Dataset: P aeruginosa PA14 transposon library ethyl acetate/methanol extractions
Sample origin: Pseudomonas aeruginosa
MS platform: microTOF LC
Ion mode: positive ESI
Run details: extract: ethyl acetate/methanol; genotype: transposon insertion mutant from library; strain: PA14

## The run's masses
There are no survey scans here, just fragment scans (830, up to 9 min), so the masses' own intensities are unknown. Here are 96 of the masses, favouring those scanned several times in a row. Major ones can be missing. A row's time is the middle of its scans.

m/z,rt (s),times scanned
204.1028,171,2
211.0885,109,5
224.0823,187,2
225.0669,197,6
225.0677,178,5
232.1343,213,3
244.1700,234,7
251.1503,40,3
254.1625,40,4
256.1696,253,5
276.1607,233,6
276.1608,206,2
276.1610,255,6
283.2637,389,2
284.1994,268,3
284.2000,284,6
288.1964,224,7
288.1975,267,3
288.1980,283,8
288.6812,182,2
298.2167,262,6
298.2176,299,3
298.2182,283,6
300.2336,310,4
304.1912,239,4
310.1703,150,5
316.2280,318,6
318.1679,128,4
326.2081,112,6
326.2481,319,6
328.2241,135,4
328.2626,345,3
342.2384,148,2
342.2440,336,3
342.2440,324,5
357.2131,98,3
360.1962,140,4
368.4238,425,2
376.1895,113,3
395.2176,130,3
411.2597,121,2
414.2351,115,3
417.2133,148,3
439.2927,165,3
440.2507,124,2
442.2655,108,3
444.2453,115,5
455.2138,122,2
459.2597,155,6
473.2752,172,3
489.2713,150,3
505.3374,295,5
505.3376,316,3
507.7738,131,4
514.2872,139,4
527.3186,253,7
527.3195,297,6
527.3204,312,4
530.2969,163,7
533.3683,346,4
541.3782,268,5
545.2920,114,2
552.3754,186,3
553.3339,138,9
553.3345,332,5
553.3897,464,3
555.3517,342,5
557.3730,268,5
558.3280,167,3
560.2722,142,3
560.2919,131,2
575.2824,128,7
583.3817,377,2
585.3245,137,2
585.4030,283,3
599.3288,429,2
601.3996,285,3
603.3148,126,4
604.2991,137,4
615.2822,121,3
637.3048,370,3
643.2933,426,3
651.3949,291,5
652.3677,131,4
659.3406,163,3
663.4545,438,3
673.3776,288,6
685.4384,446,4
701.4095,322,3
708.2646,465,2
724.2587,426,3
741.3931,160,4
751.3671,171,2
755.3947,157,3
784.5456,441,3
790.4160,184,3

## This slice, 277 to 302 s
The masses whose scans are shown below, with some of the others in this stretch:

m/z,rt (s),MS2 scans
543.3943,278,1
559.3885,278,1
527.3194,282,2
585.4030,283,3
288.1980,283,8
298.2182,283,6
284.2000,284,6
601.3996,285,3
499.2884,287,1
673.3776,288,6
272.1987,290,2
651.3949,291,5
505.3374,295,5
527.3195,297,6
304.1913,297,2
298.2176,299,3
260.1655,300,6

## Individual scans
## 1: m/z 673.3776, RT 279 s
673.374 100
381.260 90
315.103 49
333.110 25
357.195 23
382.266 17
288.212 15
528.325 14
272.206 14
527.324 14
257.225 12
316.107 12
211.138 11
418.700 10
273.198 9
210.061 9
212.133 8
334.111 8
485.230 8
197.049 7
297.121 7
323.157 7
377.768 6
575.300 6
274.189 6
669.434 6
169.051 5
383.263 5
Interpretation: Ion formula probably C32H58NaO13+. This scan alone may not settle the call.
Fragment ions: 169.051 C8H9O4+; 297.121 C11H21O9+; 357.195 C18H29O7+; 485.230 C22H38NaO10+ loss of C10H20O3; 673.374 C32H58NaO13+ precursor
Candidates for C32H58O13 [M+Na]+, with the chance of each: Rha-Rha-C10-C10, CCCCCCCC(CC(=O)O)OC(=O)CC(CCCCCCC)OC1OC(C)C(O)C(O)C1OC1OC(C)C(O)C(O)C1O, p=0.24; CCCCCCCC(CC(=O)O)OC(=O)CC(CCCCCCC)OC1OC(C)C(O)C(OC2OC(C)C(O)C(O)C2O)C1O, p=0.09; CCCCCCCC(CC(=O)O)OC(=O)CC(CCCCCCC)OC1(OC2OC(C)C(O)C(O)C2O)COC(C)C(O)C1O, p=0.05; CCCCCC(C)C(CC(=O)O)OC(=O)CC(OC1OC(C)C(O)C(O)C1OC1OC(C)C(O)C(O)C1O)C(C)CCCCC, p=0.03; something else, p=0.59

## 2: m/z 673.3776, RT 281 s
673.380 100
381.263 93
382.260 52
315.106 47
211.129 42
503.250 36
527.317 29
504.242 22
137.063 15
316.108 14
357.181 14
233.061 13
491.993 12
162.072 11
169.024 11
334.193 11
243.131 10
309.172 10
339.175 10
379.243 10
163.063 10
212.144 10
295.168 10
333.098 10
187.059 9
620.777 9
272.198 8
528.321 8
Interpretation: Ion formula probably C32H58NaO13+.
Fragment ions: 211.129 C10H20NaO3+; 309.172 C17H25O5+; 379.243 C20H36NaO5+; 527.317 C26H48NaO9+ loss of C6H10O4; 673.380 C32H58NaO13+ precursor
Candidates for C32H58O13 [M+Na]+, with the chance of each: Rha-Rha-C10-C10, CCCCCCCC(CC(=O)O)OC(=O)CC(CCCCCCC)OC1OC(C)C(O)C(O)C1OC1OC(C)C(O)C(O)C1O, p=0.38; CCCCCCCC(CC(=O)O)OC(=O)CC(CCCCCCC)OC1(OC2OC(C)C(O)C(O)C2O)COC(C)C(O)C1O, p=0.06; CCCCCCCC(CC(=O)O)OC(=O)CC(CCCCCCC)OC1OC(C)C(O)C(OC2OC(C)C(O)C(O)C2O)C1O, p=0.05; something else, p=0.51

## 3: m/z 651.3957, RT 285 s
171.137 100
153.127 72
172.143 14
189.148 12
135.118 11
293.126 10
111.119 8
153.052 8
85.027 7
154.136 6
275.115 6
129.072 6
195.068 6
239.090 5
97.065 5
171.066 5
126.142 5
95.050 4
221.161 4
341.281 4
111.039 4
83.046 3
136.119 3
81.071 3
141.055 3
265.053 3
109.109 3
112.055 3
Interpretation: [M+H]+ of C32H58O13; a weak lead is Rha-Rha-C10-C10, CCCCCCCC(CC(=O)O)OC(=O)CC(CCCCCCC)OC1OC(C)C(O)C(O)C1OC1OC(C)C(O)C(O)C1O or something close to it. Class: Fatty Acyls.
Fragment ions: 85.027 C4H5O2+; 97.065 C6H9O+; 111.119 C8H15+; 135.118 C10H15+; 153.127 C10H17O+; 171.066 C8H11O4+; 171.137 C10H19O2+; 189.148 C10H21O3+; 239.090 C12H15O5+; 275.115 C12H19O7+; 293.126 C12H21O8+

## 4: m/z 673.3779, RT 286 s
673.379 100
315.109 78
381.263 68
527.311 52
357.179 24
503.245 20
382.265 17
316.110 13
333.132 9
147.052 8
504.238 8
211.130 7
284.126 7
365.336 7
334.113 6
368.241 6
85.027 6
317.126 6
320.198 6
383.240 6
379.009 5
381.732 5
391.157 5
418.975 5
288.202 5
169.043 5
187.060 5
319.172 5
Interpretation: Elutes with scan 3, and together they fit one molecule, C32H58O13, as [M+H]+ there and [M+Na]+ here. [M+Na]+ of C32H58O13; a weak lead is Rha-Rha-C10-C10, CCCCCCCC(CC(=O)O)OC(=O)CC(CCCCCCC)OC1OC(C)C(O)C(O)C1OC1OC(C)C(O)C(O)C1O or something close to it. Class: Fatty Acyls.
Fragment ions: 187.060 C8H11O5+; 211.130 C10H20NaO3+; 315.109 C14H19O8+; 317.126 C14H21O8+; 365.336 C22H46NaO2+; 527.311 C24H47O12+ loss of C8H11NaO; 673.379 C32H58NaO13+ precursor

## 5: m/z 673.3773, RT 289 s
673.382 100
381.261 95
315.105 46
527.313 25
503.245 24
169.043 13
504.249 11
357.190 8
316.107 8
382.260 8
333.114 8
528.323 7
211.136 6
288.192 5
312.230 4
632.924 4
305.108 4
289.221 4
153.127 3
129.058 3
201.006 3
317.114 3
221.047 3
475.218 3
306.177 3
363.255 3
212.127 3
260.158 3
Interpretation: Elutes with scan 3, and together they fit one molecule, C32H58O13, as [M+H]+ there and [M+Na]+ here. [M+Na]+ of C32H58O13; a weak lead is Rha-Rha-C10-C10, CCCCCCCC(CC(=O)O)OC(=O)CC(CCCCCCC)OC1OC(C)C(O)C(O)C1OC1OC(C)C(O)C(O)C1O or something close to it.
Fragment ions: 305.108 C9H21O11+; 527.313 C26H48NaO9+ loss of C6H10O4; 673.382 C32H58NaO13+ precursor

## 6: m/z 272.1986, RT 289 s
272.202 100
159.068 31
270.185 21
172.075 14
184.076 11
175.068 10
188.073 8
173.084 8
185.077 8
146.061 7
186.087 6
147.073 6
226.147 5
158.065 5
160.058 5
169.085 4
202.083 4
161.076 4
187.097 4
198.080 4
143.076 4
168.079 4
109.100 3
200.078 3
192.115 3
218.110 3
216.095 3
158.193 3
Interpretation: Likely magnesium adduct ion: MgC13H27N3Na+. This scan alone may not settle the call.

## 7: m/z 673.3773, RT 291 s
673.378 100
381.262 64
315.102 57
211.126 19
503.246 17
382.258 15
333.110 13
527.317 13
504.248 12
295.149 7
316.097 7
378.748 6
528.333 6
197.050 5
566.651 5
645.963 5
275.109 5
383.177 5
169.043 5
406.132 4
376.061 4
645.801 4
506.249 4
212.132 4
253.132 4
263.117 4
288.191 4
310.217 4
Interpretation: Comes out with scan 3, and the two masses fit one molecule, C32H58O13, as [M+H]+ there and [M+Na]+ here. So this ion is probably C32H58NaO13+.
Fragment ions: 527.317 C26H48NaO9+ loss of C6H10O4; 673.378 C32H58NaO13+ precursor
Candidates for C32H58O13 [M+Na]+, with the chance of each: Rha-Rha-C10-C10, CCCCCCCC(CC(=O)O)OC(=O)CC(CCCCCCC)OC1OC(C)C(O)C(O)C1OC1OC(C)C(O)C(O)C1O, p=0.38; CCCCCCCC(CC(=O)O)OC(=O)CC(CCCCCCC)OC1OC(C)C(O)C(OC2OC(C)C(O)C(O)C2O)C1O, p=0.09; CCCCCC(C)C(CC(=O)O)OC(=O)CC(OC1OC(C)C(O)C(O)C1OC1OC(C)C(O)C(O)C1O)C(C)CCCCC, p=0.08; something else, p=0.45

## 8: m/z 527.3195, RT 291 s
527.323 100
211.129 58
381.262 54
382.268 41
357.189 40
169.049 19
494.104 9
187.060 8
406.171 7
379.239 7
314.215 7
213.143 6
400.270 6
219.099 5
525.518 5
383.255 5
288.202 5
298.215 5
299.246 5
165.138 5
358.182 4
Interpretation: [M+Na]+ of C26H48O9; probably Rha-C10-C10, CCCCCCCC(CC(=O)O)OC(=O)CC(CCCCCCC)OC1OC(C)C(O)C(O)C1O or a near isomer. Class: Fatty Acyls.
Fragment ions: 169.049 C8H9O4+; 211.129 C10H20NaO3+; 381.262 C20H38NaO5+ loss of C6H10O4; 527.323 C26H48NaO9+ precursor

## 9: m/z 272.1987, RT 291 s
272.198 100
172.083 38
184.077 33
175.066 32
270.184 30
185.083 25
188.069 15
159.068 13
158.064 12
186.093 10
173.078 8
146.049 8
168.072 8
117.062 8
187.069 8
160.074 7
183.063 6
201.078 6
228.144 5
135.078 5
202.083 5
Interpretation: Likely magnesium adduct ion: MgC13H27N3Na+. This scan alone may not settle the call.

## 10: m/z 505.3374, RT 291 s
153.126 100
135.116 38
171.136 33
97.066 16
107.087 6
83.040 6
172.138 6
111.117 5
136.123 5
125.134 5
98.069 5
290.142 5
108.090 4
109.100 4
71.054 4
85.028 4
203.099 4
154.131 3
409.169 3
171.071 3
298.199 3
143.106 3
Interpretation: Elutes with scan 8, and together they fit one molecule, C26H48O9, as [M+Na]+ there and [M+H]+ here. [M+H]+ of C26H48O9; probably Rha-C10-C10, CCCCCCCC(CC(=O)O)OC(=O)CC(CCCCCCC)OC1OC(C)C(O)C(O)C1O or a near isomer. Class: Fatty Acyls.
Fragment ions: 85.028 C4H5O2+; 97.066 C6H9O+; 107.087 C8H11+; 109.100 C8H13+; 111.117 C8H15+; 135.116 C10H15+; 153.126 C10H17O+; 171.136 C10H19O2+

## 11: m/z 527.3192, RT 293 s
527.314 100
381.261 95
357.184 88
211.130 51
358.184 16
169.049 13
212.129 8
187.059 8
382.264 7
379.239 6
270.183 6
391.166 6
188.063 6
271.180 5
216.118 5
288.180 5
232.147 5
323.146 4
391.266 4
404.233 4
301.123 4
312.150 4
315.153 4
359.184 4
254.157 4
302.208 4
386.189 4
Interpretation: [M+Na]+ of C26H48O9; probably Rha-C10-C10, CCCCCCCC(CC(=O)O)OC(=O)CC(CCCCCCC)OC1OC(C)C(O)C(O)C1O or a near isomer. Class: Fatty Acyls.
Fragment ions: 211.130 C10H20NaO3+; 301.123 C12H22NaO7+; 323.146 C15H24NaO6+; 381.261 C20H38NaO5+ loss of C6H10O4; 391.266 C20H39O7+ loss of C6H9NaO2; 527.314 C26H48NaO9+ precursor

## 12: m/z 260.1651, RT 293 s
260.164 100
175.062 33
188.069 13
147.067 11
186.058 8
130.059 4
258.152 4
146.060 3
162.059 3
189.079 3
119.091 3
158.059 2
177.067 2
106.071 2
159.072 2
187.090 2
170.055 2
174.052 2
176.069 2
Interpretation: Likely formula C16H21NO2 ([M+H]+, ion C16H22NO2+).
Fragment ions: 146.060 C9H8NO+ loss of C7H14O; 158.059 C10H8NO+ loss of C6H14O; 176.069 C10H10NO2+ loss of C6H12; 188.069 C11H10NO2+ loss of C5H12; 260.164 C16H22NO2+ precursor
Candidates for C16H21NO2 [M+H]+, with the chance of each: 2-heptyl-3-hydroxy-4(1H)-Quinolone, CCCCCCCc1nc2ccccc2c(O)c1O, p=0.38; something else, p=0.62

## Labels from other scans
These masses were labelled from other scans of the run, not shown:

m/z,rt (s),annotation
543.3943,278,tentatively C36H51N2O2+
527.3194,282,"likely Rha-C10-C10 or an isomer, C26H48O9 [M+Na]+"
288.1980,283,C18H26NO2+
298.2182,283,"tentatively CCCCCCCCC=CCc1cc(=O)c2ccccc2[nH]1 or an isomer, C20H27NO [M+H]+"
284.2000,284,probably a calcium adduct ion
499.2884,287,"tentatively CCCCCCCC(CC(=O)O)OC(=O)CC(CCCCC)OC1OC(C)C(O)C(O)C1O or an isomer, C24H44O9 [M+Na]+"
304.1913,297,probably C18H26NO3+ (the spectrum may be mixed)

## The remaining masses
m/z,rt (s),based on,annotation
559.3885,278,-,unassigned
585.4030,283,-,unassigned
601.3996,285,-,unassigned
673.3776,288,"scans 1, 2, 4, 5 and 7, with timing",probably [M+Na]+ of the molecule that gives 651.3949 (tentatively Rha-Rha-C10-C10 or an isomer)
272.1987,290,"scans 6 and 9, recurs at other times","probably a magnesium adduct ion (perhaps background, or a peak's tail)"
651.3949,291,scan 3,"tentatively Rha-Rha-C10-C10 or an isomer, C32H58O13 [M+H]+"
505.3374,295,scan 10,"likely Rha-C10-C10 or an isomer, C26H48O9 [M+H]+"
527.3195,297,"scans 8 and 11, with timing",probably [M+Na]+ of the molecule that gives 505.3374 (likely Rha-C10-C10 or an isomer)
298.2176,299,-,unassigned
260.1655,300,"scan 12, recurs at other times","probably C16H21NO2 [M+H]+ (perhaps background, or a peak's tail)"

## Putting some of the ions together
- At 291 s, 2 masses probably come from one molecule, tentatively Rha-Rha-C10-C10 or an isomer (C32H58O13): 651.3949 [M+H]+ and 673.3776 [M+Na]+.
- At 295 s, 2 masses probably come from one molecule, likely Rha-C10-C10 or an isomer (C26H48O9): 505.3374 [M+H]+ and 527.3195 [M+Na]+.